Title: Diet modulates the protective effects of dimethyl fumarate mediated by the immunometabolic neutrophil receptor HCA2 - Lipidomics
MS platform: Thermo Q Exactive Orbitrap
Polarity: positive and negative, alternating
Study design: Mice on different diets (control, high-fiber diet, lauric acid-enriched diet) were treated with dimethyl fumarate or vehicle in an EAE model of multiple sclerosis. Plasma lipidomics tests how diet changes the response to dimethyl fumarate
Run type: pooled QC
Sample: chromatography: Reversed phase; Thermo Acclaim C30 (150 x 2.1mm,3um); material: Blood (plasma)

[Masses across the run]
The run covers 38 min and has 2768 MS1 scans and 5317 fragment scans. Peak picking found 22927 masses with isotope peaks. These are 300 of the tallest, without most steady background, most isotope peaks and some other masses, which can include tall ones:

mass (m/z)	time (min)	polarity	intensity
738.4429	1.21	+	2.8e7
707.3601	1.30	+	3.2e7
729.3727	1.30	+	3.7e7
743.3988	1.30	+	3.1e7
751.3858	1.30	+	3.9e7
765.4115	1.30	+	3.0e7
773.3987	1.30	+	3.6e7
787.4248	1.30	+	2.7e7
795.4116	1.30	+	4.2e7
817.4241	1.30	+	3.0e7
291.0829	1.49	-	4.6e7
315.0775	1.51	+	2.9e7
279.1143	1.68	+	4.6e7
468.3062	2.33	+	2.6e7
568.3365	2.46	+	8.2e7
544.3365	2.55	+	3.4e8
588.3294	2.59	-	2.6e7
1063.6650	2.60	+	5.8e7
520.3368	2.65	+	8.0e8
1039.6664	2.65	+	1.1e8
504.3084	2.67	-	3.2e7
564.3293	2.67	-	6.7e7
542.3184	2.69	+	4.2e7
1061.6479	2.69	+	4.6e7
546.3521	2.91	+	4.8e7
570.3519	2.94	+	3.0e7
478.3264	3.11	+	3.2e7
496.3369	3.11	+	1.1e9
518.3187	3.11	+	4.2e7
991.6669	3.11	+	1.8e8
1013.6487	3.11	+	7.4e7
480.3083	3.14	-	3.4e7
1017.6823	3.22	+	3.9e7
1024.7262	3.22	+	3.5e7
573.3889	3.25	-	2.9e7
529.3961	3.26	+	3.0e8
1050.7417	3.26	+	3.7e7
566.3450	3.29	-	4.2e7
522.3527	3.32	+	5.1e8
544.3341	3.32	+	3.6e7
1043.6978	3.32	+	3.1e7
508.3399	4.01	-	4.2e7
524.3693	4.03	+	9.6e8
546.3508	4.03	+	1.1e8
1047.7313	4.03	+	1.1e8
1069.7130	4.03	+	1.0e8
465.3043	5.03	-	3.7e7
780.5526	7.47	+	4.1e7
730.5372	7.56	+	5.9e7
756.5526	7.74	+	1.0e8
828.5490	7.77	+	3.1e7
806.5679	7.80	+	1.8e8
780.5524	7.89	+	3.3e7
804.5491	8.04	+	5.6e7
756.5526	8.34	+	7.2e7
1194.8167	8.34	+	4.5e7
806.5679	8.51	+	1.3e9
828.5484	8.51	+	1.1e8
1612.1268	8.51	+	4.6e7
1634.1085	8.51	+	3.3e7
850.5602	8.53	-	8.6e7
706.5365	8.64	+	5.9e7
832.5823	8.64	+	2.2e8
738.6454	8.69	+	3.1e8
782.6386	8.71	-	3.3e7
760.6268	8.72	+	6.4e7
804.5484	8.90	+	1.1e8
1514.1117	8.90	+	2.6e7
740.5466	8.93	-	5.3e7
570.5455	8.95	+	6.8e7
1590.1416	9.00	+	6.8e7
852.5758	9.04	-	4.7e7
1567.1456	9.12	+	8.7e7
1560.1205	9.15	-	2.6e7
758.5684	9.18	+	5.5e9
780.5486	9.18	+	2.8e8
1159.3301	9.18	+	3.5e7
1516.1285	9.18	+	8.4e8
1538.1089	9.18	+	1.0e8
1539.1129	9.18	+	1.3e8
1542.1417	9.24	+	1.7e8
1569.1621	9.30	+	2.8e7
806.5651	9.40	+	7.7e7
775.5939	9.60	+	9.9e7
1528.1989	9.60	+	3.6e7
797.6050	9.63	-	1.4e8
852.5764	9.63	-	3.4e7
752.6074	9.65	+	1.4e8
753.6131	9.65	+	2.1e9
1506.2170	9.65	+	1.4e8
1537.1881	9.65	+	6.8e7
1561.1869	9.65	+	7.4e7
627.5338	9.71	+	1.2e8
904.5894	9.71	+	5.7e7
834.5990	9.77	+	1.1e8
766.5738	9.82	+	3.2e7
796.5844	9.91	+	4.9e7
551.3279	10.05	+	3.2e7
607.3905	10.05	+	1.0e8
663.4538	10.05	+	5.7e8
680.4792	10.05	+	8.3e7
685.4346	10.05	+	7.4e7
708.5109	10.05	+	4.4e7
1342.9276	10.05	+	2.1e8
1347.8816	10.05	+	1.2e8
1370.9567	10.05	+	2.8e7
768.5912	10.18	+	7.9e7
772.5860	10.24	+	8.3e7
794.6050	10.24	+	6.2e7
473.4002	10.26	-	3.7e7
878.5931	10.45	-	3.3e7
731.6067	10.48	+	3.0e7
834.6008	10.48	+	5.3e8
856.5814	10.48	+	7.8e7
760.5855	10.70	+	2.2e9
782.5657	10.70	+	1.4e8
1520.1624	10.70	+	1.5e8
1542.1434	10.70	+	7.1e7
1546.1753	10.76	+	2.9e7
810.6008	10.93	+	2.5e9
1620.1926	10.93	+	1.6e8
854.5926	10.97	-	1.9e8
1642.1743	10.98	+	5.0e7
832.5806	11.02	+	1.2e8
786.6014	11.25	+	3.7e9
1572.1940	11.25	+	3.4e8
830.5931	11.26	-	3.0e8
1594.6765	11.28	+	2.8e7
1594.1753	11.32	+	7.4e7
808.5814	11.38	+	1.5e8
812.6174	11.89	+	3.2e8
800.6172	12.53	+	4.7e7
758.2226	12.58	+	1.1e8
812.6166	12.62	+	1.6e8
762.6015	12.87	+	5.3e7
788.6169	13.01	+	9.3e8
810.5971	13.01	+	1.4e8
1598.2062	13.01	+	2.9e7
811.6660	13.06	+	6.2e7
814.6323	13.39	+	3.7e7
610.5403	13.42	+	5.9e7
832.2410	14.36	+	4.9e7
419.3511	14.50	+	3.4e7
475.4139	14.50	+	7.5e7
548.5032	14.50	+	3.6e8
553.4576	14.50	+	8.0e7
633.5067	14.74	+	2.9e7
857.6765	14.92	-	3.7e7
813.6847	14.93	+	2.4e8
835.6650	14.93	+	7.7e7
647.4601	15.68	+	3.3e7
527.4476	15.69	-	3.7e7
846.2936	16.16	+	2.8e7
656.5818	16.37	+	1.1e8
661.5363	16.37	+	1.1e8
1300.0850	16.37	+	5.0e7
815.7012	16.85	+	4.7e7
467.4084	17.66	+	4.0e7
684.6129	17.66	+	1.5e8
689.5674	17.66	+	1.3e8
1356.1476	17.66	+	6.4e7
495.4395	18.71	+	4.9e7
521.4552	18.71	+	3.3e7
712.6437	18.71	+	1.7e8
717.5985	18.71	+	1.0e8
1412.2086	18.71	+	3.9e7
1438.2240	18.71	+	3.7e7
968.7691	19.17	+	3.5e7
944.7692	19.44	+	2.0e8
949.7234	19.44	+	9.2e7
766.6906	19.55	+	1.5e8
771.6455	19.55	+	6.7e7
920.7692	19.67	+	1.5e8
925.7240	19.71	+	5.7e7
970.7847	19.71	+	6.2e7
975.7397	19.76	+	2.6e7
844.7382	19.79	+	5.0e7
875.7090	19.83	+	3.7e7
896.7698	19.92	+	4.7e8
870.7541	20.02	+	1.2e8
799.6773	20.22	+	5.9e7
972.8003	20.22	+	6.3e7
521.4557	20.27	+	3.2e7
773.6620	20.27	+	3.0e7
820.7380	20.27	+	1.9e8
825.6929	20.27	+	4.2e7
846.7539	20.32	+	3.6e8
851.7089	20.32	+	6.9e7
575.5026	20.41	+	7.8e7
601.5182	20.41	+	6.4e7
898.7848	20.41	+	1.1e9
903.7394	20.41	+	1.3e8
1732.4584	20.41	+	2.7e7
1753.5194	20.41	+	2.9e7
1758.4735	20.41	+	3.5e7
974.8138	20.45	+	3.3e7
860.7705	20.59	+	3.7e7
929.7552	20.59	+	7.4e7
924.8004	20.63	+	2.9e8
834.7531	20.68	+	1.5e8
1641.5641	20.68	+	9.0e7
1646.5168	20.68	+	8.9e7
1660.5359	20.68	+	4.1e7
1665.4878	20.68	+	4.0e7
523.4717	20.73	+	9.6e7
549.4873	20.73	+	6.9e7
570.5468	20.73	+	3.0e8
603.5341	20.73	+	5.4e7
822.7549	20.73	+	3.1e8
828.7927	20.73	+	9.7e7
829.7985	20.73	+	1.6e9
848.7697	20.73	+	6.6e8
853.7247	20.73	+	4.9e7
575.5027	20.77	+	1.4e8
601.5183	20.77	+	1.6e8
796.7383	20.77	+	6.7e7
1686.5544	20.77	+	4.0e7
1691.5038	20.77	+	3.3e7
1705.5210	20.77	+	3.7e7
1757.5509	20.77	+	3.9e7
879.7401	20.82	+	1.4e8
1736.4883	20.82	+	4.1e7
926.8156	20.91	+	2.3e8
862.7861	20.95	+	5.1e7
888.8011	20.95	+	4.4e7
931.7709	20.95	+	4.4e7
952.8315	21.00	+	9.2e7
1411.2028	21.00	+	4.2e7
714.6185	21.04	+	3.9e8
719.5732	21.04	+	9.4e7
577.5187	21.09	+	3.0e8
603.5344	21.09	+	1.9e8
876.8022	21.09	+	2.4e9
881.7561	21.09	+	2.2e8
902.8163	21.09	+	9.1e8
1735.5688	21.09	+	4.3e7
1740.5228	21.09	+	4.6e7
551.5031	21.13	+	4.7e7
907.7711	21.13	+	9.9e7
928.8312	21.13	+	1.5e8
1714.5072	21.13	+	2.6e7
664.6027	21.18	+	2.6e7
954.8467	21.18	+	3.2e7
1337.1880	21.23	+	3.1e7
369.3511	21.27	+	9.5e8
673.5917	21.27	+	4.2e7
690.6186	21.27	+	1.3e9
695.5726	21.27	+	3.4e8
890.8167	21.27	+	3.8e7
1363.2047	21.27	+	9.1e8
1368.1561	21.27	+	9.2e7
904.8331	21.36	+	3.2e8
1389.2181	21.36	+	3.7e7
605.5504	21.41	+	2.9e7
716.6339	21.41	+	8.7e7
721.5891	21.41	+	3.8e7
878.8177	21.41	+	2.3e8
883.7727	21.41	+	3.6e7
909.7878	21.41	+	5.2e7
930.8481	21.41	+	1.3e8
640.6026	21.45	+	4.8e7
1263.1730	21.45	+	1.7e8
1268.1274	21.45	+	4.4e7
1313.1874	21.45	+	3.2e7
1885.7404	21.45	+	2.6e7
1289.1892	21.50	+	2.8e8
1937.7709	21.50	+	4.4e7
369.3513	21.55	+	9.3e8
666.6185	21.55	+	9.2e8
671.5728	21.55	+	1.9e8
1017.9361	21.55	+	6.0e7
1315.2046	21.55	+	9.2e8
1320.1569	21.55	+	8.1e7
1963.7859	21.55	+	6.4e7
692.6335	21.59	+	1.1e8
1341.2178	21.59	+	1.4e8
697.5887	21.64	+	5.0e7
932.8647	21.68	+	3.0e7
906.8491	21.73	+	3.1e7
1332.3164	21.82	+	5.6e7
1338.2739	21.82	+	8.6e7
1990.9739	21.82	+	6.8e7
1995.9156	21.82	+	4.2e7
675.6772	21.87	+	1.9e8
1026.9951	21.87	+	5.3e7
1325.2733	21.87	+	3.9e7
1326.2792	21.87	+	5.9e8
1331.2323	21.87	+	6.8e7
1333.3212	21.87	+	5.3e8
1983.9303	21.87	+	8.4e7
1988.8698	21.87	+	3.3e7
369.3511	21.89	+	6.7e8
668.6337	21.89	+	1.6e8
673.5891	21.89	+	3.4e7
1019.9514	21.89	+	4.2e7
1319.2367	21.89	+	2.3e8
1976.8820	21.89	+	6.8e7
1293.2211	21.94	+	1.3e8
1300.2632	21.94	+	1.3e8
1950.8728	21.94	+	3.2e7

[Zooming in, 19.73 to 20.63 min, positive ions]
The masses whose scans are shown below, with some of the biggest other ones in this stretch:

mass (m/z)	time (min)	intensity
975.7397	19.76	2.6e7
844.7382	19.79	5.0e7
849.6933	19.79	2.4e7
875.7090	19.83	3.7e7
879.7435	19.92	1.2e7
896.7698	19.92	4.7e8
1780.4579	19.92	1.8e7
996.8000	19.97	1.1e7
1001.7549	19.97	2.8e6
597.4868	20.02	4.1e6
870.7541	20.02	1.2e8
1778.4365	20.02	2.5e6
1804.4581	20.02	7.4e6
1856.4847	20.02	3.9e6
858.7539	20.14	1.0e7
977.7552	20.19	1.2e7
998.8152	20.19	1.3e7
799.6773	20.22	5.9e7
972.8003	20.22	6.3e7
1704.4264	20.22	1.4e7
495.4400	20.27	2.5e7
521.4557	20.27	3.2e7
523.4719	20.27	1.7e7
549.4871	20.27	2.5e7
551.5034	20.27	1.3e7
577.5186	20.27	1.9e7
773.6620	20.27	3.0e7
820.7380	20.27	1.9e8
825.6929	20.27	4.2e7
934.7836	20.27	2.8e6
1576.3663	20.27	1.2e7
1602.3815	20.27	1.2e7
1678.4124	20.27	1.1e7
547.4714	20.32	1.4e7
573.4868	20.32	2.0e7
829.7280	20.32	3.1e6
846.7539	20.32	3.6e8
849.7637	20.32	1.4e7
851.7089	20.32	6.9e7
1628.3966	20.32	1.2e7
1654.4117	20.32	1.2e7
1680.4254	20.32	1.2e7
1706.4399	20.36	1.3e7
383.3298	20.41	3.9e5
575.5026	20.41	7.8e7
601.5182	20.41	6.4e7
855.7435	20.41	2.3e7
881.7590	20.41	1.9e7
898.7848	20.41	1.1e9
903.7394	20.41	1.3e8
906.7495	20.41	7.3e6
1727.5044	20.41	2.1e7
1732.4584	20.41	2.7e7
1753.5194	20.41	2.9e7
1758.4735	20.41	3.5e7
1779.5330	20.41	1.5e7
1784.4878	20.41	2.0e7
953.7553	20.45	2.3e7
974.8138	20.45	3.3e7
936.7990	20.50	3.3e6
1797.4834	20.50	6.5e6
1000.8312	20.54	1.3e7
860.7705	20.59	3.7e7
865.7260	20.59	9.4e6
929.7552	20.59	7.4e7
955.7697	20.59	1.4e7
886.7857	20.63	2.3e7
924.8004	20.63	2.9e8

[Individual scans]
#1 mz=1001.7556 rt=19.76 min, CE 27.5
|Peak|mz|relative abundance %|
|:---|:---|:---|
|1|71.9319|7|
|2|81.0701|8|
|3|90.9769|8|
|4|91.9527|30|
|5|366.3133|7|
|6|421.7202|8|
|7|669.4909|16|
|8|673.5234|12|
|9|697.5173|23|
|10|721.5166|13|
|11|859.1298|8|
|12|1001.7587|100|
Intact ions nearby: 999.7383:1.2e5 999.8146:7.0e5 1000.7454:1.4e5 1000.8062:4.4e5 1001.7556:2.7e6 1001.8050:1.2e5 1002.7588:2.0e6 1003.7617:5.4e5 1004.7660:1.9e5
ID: The ion is C65H102NaO6+. Likely class: Glycerolipids. This ion alone may not settle the call.

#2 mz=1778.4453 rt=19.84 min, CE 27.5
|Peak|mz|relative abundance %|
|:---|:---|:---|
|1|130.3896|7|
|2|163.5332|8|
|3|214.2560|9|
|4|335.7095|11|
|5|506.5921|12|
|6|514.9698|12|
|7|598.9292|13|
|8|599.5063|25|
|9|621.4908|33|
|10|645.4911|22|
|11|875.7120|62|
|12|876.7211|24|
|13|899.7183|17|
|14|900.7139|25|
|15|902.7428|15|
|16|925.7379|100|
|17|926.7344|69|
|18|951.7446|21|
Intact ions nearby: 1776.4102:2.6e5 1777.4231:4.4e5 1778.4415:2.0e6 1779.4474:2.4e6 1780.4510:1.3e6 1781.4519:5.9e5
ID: Best ion formula, uncertain: C116H193O12+. This ion alone may not settle the call. Some main peaks are unassigned, so the spectrum may be mixed.

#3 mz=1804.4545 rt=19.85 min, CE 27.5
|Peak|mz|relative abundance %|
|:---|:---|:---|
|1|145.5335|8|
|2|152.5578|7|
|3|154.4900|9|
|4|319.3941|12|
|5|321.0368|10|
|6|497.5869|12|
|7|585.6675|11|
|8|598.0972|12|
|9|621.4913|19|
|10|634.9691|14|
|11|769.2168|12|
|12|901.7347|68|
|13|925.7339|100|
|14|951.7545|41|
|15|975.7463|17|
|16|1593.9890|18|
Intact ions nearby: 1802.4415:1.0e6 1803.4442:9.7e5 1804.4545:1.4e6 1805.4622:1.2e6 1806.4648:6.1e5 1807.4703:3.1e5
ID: Best ion formula, uncertain: C116H196NaO12+. This ion alone may not settle the call. Some main peaks are unassigned, so the spectrum may be mixed.

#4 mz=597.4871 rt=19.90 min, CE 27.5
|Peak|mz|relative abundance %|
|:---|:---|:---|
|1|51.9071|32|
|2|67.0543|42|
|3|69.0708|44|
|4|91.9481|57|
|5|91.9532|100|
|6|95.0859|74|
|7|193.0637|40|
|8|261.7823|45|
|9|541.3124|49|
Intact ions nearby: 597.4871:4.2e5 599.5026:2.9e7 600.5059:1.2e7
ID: The ion is C39H65O4+. A better scan would help confirm this. Some main peaks are unassigned, so the spectrum may be mixed.

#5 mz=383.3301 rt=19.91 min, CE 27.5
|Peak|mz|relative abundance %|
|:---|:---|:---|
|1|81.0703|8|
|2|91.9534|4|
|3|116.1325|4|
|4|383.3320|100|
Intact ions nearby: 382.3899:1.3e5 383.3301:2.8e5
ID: Best ion formula, uncertain: C27H43O+.

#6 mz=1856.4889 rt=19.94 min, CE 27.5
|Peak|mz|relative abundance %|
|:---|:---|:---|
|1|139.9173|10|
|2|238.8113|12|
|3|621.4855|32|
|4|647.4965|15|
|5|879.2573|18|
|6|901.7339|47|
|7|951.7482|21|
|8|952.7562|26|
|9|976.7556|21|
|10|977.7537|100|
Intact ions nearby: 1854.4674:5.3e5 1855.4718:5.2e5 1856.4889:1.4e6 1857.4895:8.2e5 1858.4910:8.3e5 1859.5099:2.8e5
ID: Best ion formula, uncertain: C120H200NaO12+. This ion alone may not settle the call. Some main peaks are unassigned, so the spectrum may be mixed.

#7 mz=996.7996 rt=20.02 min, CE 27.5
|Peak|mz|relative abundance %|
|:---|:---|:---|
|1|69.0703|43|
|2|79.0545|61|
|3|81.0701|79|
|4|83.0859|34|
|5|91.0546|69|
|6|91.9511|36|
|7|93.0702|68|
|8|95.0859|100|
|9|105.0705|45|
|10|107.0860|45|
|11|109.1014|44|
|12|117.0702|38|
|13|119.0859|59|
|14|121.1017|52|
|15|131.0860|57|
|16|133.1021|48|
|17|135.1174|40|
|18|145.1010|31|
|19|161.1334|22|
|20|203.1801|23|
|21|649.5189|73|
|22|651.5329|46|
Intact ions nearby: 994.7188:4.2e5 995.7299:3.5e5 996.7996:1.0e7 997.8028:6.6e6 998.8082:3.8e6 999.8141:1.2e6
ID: Level 3: C65H102O6 | [M+NH4]+ | TG 62:12 or isomer. Sum composition; the individual chains are not resolved. (triacylglycerol)

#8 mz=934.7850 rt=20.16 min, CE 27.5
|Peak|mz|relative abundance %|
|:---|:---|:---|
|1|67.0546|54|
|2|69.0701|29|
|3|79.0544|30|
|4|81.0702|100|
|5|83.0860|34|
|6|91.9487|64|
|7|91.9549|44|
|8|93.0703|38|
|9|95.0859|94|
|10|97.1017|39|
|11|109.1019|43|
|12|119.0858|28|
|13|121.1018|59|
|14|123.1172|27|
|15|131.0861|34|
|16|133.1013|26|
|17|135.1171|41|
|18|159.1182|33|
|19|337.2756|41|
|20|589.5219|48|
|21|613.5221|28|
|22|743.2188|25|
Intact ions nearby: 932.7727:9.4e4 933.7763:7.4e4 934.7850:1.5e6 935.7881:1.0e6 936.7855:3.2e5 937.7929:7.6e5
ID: Assigned ions: 589.5219 C38H69O4+, 121.1018 C9H13+, 109.1019 C8H13+, 95.0859 C7H11+, 81.0702 C6H9+, 67.0546 C5H7+. The ion is C60H104NO6+. Likely class: Glycerolipids.

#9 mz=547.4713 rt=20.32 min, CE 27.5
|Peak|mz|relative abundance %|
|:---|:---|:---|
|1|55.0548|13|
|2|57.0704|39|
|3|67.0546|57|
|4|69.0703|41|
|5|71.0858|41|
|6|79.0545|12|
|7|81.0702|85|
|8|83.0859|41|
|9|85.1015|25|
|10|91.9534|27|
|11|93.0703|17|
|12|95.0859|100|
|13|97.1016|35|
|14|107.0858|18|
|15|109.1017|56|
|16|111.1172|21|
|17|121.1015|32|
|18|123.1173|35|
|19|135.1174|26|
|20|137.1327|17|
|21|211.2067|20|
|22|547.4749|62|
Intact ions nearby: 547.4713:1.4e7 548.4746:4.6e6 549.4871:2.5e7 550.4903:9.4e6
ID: Fragments: 109.1017 C8H13+, 95.0859 C7H11+, 81.0702 C6H9+, 71.0858 C5H11+, 69.0703 C5H9+, 67.0546 C5H7+. C35H63O4+; most likely C35H64O5 as [M+H-H2O]+. No structure assigned.

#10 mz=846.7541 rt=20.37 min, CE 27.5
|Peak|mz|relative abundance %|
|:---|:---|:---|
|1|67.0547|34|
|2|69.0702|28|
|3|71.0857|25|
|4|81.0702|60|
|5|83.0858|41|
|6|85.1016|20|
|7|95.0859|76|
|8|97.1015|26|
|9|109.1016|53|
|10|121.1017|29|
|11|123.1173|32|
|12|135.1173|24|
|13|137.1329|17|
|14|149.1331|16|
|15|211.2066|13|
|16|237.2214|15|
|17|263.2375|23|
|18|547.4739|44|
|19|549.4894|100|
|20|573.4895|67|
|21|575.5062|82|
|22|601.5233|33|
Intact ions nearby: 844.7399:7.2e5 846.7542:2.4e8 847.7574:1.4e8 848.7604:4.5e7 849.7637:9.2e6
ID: Assigned product ions: 575.5062 C37H67O4+, 549.4894 C35H65O4+, 95.0859 C7H11+. [M+NH4]+ of TG 50:3, C53H96O6 (rule-based lipid annotation).

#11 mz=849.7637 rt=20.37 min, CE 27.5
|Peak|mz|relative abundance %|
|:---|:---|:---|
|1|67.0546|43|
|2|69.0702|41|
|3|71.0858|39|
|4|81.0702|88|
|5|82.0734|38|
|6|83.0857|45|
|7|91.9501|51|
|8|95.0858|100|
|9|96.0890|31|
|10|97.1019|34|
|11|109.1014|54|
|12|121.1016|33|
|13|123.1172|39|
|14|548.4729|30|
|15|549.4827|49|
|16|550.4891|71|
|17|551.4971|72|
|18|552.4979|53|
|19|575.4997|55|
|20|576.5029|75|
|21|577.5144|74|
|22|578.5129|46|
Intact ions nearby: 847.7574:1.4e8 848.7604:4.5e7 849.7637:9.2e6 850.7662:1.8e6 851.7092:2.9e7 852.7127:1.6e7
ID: The ion is C52H101N2O6+. This ion alone may not settle the call.

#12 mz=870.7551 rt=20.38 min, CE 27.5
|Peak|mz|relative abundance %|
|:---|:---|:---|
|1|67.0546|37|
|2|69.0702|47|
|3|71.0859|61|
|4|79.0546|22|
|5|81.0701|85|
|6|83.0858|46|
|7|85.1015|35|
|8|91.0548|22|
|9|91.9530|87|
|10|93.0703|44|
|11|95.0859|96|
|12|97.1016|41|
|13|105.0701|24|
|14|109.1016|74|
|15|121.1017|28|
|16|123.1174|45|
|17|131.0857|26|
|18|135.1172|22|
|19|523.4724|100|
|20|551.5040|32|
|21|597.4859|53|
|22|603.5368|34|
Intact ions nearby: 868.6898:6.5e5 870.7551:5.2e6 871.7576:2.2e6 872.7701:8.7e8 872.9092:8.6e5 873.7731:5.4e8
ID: Peaks explained: 523.4724 C33H63O4+, 95.0859 C7H11+. Level 3: TG 52:5 | C55H96O6 | [M+NH4]+.

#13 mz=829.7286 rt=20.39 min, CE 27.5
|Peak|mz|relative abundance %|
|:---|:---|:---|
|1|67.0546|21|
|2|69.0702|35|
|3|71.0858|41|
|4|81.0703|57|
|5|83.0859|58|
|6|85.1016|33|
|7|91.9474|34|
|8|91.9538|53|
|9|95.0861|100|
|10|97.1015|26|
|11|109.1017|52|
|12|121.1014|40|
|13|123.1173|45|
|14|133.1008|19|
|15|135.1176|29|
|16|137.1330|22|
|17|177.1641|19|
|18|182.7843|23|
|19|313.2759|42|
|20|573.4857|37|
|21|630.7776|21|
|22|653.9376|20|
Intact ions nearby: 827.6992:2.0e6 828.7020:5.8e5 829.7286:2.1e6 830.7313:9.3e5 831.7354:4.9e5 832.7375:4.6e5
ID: Comes out with scan 10, and the two masses fit one molecule, C53H96O6, as [M+NH4]+ there and [M+H]+ here. So this ion is probably C53H97O6+.

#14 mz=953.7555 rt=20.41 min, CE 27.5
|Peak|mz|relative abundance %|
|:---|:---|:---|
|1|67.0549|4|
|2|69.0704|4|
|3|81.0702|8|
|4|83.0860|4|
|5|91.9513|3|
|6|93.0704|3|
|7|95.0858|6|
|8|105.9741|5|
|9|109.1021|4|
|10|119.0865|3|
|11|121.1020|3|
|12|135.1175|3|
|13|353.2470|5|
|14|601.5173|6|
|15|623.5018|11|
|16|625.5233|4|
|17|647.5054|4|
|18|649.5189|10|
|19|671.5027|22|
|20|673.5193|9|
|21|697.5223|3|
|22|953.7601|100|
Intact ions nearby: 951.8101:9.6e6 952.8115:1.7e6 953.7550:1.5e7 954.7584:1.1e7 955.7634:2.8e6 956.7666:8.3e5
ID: Assigned product ions: 95.0858 C7H11+, 81.0702 C6H9+, 67.0549 C5H7+. C61H102NaO6+; most likely C61H102O6 as [M+Na]+. No structure assigned.

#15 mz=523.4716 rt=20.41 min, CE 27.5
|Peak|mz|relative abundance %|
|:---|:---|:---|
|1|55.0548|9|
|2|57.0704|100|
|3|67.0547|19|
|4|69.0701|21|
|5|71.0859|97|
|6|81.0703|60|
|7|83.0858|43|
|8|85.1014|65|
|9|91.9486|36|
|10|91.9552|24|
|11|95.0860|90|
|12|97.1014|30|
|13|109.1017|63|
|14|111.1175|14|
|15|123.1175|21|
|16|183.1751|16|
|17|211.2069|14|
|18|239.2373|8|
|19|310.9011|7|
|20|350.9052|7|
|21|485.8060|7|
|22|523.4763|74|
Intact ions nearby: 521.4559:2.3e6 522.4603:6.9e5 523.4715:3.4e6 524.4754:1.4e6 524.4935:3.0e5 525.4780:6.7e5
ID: Fragments: 95.0860 C7H11+, 85.1014 C6H13+, 71.0859 C5H11+, 57.0704 C4H9+. C33H63O4+; most likely C33H64O5 as [M+H-H2O]+. No structure assigned. Likely class: Glycerolipids.

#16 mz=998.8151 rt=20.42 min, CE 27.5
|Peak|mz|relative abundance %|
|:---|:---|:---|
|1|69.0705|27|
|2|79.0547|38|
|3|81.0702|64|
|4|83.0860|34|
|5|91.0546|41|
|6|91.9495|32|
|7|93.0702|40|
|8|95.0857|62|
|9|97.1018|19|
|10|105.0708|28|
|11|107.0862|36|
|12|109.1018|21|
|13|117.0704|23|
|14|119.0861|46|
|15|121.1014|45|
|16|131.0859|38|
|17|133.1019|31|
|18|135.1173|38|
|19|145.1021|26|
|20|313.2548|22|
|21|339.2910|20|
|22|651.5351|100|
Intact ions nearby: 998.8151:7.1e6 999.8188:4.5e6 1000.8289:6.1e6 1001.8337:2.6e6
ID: Assigned ions: 651.5351 C43H71O4+, 121.1014 C9H13+, 119.0861 C9H11+, 95.0857 C7H11+, 91.0546 C7H7+, 81.0702 C6H9+. triacylglycerol; TG 62:11; C65H104O6; [M+NH4]+. Sum composition; the individual chains are not resolved.

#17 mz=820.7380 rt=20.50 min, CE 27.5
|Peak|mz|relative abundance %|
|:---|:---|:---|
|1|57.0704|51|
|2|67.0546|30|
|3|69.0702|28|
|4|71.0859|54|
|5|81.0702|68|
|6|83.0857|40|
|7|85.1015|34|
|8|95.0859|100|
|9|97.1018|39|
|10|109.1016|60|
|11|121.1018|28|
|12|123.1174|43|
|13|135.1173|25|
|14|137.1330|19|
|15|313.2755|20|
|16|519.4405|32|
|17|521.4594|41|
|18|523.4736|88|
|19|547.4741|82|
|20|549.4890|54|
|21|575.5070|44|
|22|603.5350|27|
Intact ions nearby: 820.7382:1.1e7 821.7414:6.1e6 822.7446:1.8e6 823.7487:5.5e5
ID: Fragments: 523.4736 C33H63O4+, 95.0859 C7H11+. triacylglycerol; TG 48:2; C51H94O6; [M+NH4]+.

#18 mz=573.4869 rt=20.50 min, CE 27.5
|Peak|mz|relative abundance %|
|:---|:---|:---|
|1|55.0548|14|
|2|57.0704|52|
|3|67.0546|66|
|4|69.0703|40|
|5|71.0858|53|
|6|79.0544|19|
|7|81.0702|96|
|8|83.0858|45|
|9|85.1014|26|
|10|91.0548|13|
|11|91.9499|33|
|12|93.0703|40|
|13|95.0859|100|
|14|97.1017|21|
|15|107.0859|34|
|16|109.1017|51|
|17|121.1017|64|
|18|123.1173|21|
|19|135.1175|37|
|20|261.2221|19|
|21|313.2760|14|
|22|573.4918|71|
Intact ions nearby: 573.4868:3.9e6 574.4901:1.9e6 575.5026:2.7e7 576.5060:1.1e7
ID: The ion is C35H66NaO4+. This ion alone may not settle the call.

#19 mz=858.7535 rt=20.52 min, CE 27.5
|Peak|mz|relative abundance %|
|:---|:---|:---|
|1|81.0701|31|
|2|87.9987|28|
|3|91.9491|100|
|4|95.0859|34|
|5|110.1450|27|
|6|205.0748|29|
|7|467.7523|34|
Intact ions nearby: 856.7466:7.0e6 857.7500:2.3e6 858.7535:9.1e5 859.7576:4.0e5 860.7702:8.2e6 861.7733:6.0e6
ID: Best ion formula, uncertain: C54H100NO6+. A better scan would help confirm this. Some main peaks are unassigned, so the spectrum may be mixed.

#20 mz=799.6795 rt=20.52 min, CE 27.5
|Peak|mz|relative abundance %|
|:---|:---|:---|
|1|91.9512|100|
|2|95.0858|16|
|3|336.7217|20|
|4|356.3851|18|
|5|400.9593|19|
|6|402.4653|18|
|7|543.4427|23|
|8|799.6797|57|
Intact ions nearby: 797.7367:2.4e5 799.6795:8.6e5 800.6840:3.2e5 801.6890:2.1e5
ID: Best ion formula, uncertain: C49H92NaO6+. This ion alone may not settle the call. Some main peaks are unassigned, so the spectrum may be mixed.

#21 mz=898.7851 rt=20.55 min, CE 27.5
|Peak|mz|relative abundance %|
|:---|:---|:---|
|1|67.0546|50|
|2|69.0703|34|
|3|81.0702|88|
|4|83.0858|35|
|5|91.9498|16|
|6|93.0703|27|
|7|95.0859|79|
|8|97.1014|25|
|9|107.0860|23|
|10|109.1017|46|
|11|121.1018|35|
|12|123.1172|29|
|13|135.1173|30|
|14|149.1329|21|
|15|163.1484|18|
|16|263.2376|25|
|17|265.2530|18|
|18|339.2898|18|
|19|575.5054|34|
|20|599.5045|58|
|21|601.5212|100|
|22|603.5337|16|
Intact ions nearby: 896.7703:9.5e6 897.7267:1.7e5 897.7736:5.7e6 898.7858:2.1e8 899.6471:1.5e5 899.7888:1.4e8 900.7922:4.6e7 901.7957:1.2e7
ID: Fragments: 601.5212 C39H69O4+, 95.0859 C7H11+, 81.0702 C6H9+. Level 3: TG 54:5 | C57H100O6 | [M+NH4]+. Only the total of carbons and double bonds is known.

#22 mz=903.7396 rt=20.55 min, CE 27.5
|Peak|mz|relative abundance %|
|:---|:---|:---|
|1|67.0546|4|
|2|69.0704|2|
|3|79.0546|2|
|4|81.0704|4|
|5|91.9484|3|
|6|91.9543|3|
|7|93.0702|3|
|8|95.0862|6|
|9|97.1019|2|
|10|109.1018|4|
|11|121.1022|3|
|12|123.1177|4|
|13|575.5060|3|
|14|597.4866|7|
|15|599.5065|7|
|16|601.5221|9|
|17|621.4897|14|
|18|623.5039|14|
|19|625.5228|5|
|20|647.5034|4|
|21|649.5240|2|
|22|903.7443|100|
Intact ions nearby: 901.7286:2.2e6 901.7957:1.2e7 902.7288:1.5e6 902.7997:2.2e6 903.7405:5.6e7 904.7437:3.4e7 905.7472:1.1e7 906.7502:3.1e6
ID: Comes out with scan 21, and together they fit one molecule, C57H100O6, as [M+NH4]+ there and [M+Na]+ here. The ion is then C57H100NaO6+.

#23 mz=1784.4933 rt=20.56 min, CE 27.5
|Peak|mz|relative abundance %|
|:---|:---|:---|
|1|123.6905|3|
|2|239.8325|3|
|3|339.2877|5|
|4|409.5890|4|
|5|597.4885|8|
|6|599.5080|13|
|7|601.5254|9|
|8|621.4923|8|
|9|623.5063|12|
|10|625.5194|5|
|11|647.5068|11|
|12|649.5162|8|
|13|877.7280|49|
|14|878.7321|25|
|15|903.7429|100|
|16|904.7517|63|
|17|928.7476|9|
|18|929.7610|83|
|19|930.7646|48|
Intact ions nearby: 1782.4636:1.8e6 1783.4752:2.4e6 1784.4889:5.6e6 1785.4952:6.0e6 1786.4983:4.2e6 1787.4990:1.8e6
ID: Comes out with scan 21, and the two masses fit one molecule, C57H100O6, as [M+NH4]+ there and [2M+Na]+ here. That would make the ion C114H200NaO12+.

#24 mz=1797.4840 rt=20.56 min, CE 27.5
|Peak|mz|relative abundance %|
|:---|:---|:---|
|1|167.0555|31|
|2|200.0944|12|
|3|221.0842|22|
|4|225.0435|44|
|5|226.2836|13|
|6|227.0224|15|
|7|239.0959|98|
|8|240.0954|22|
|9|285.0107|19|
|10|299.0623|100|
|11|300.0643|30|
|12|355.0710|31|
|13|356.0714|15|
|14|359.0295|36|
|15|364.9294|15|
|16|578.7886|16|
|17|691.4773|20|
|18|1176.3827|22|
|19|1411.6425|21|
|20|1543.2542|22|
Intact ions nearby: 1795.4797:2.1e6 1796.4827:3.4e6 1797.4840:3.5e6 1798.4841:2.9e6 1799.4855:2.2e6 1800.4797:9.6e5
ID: Reads as siloxane background ion.

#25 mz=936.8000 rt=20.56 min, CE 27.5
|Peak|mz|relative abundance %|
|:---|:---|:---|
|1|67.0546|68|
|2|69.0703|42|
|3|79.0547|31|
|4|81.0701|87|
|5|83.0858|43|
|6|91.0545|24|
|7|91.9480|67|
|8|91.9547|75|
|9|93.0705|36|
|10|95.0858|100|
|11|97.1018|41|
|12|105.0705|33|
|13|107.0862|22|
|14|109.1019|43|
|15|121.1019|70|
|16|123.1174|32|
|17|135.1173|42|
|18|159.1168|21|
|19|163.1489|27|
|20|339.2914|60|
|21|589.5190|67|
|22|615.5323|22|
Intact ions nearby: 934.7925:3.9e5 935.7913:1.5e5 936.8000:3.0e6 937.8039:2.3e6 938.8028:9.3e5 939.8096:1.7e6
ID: Assigned product ions: 121.1019 C9H13+, 95.0858 C7H11+, 81.0701 C6H9+, 67.0546 C5H7+. Best ion formula, uncertain: C60H106NO6+.

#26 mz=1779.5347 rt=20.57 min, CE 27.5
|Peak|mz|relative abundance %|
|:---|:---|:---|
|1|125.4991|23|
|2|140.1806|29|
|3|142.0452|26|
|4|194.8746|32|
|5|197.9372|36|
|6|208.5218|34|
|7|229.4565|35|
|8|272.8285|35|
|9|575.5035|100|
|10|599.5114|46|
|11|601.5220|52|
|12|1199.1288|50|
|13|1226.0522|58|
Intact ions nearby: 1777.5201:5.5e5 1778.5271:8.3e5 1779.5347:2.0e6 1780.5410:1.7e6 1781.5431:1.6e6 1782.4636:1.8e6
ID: Elutes with scan 21, and the two masses fit one molecule, C57H100O6, as [M+NH4]+ there and [2M+NH4]+ here. That would make the ion C114H204NO12+.

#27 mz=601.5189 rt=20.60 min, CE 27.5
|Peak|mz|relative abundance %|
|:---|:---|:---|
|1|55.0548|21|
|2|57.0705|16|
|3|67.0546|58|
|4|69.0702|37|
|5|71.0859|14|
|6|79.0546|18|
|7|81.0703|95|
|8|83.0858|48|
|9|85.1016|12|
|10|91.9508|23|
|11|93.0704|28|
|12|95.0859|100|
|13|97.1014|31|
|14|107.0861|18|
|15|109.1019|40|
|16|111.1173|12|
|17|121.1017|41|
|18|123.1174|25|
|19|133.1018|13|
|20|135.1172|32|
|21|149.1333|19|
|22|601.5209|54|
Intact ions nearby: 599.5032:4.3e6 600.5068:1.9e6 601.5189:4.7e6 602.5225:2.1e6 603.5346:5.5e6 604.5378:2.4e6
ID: Assigned ions: 95.0859 C7H11+, 81.0703 C6H9+. C39H69O4+; most likely C39H70O5 as [M+H-H2O]+. No structure assigned. Likely class: Glycerolipids.

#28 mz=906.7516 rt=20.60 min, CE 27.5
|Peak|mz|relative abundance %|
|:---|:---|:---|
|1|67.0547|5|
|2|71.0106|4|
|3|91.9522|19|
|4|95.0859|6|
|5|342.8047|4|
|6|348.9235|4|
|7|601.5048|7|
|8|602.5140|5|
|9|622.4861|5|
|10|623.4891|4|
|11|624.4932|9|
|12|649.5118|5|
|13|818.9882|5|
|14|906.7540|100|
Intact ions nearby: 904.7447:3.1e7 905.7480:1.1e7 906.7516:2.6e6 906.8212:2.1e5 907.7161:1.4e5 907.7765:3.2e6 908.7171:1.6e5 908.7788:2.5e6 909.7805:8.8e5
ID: Best ion formula, uncertain: C58H100NO6+. A better scan would help confirm this.

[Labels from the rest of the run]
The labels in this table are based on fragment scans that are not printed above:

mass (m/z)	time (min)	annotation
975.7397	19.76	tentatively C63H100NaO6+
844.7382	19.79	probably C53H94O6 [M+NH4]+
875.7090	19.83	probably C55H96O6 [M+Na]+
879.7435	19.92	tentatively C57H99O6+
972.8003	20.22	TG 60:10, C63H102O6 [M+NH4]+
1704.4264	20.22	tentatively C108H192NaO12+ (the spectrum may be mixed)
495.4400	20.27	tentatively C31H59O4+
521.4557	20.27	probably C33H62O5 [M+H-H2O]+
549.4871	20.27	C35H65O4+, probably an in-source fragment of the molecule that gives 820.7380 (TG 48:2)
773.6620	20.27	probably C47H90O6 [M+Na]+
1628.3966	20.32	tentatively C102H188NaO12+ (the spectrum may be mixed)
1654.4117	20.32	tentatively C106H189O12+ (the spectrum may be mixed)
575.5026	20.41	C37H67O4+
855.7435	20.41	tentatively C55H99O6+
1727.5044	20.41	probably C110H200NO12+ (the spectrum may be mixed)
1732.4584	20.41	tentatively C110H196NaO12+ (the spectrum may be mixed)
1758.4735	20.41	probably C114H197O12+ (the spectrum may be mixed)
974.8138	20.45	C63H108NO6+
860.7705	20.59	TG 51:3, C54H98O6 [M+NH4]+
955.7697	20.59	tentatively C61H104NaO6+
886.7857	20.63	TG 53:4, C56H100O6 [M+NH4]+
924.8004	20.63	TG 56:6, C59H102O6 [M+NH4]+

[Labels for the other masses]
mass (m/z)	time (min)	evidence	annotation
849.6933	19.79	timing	probably [M+Na]+ of the molecule that gives 844.7382 (C53H94O6)
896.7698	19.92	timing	probably [M+NH4]+ of the molecule that gives 879.7435 (tentatively C57H98O6)
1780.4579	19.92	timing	probably [2M+Na]+ of the molecule that gives 879.7435 (tentatively C57H98O6)
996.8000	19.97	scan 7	tentatively TG 62:12 or an isomer, C65H102O6 [M+NH4]+
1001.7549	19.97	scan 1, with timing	probably [M+Na]+ of the molecule that gives 996.8000 (tentatively TG 62:12 or an isomer)
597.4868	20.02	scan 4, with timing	C39H65O4+, probably an in-source fragment of the molecule that gives 870.7541 (TG 52:5)
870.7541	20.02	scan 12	TG 52:5, C55H96O6 [M+NH4]+
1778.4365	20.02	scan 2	tentatively C116H193O12+ (the spectrum may be mixed)
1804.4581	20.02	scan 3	tentatively C116H196NaO12+ (the spectrum may be mixed)
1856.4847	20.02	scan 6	tentatively C120H200NaO12+ (the spectrum may be mixed)
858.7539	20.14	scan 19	tentatively C54H100NO6+ (the spectrum may be mixed)
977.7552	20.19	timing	probably [M+Na]+ of the molecule that gives 972.8003 (TG 60:10)
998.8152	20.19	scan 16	TG 62:11, C65H104O6 [M+NH4]+
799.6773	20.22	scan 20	tentatively C49H92NaO6+ (the spectrum may be mixed)
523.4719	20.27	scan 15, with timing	C33H63O4+, probably an in-source fragment of the molecule that gives 820.7380 (TG 48:2)
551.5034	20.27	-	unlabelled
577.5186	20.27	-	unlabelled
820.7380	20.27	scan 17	TG 48:2, C51H94O6 [M+NH4]+
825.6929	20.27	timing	probably [M+Na]+ of the molecule that gives 820.7380 (TG 48:2)
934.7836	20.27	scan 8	C60H104NO6+
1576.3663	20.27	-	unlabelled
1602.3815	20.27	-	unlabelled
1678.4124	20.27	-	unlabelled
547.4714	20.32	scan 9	probably C35H64O5 [M+H-H2O]+
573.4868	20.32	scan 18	probably C35H66NaO4+
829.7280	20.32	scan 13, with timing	probably [M+H]+ of the molecule that gives 846.7539 (TG 50:3)
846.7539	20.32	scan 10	TG 50:3, C53H96O6 [M+NH4]+
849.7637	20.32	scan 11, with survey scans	probably an isotope peak of 846.7539, and not the ion that its scan alone suggests
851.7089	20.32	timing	probably [M+Na]+ of the molecule that gives 846.7539 (TG 50:3)
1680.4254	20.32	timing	probably [2M+Na]+ of the molecule that gives 846.7539 (TG 50:3)
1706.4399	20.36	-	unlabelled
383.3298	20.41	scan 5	tentatively C27H43O+
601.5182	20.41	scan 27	probably C39H70O5 [M+H-H2O]+
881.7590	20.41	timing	probably [M+H]+ of the molecule that gives 898.7848 (TG 54:5)
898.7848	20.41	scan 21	TG 54:5, C57H100O6 [M+NH4]+
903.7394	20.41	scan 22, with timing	probably [M+Na]+ of the molecule that gives 898.7848 (TG 54:5)
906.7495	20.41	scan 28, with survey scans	probably an isotope peak of 903.7394, and not the ion that its scan alone suggests
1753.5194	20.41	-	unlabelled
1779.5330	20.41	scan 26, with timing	probably [2M+NH4]+ of the molecule that gives 898.7848 (TG 54:5)
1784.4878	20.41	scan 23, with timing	probably [2M+Na]+ of the molecule that gives 898.7848 (TG 54:5)
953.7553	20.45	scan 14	probably C61H102O6 [M+Na]+
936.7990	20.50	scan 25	tentatively C60H106NO6+
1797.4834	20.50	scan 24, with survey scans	probably an isotope peak of 1796.4814
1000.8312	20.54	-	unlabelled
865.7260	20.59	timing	probably [M+Na]+ of the molecule that gives 860.7705 (TG 51:3)
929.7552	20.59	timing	probably [M+Na]+ of the molecule that gives 924.8004 (TG 56:6)

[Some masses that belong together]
- At 19.79 min, 2 masses probably come from one molecule, C53H94O6: 844.7382 [M+NH4]+ and 849.6933 [M+Na]+.
- At 19.92 min, 3 masses probably come from one molecule, C57H98O6: 879.7435 [M+H]+, 896.7698 [M+NH4]+ and 1780.4579 [2M+Na]+.
- At 19.97 min, 2 masses probably come from one molecule, tentatively TG 62:12 or an isomer (C65H102O6): 996.8000 [M+NH4]+ and 1001.7549 [M+Na]+.
- At 20.02 min, 2 masses probably come from one molecule, TG 52:5 (C55H96O6): 870.7541 [M+NH4]+ and 597.4868 fragment.
- At 20.22 min, 2 masses probably come from one molecule, TG 60:10 (C63H102O6): 972.8003 [M+NH4]+ and 977.7552 [M+Na]+.
- At 20.27 min, 4 masses probably come from one molecule, TG 48:2 (C51H94O6): 820.7380 [M+NH4]+, 825.6929 [M+Na]+, 523.4719 fragment and 549.4871 fragment.
- At 20.32 min, 4 masses probably come from one molecule, TG 50:3 (C53H96O6): 846.7539 [M+NH4]+, 829.7280 [M+H]+, 851.7089 [M+Na]+ and 1680.4254 [2M+Na]+.
- At 20.41 min, 5 masses probably come from one molecule, TG 54:5 (C57H100O6): 898.7848 [M+NH4]+, 881.7590 [M+H]+, 903.7394 [M+Na]+, 1784.4878 [2M+Na]+ and 1779.5330 [2M+NH4]+.
- At 20.59 min, 2 masses probably come from one molecule, TG 51:3 (C54H98O6): 860.7705 [M+NH4]+ and 865.7260 [M+Na]+.
- At 20.63 min, 2 masses probably come from one molecule, TG 56:6 (C59H102O6): 924.8004 [M+NH4]+ and 929.7552 [M+Na]+.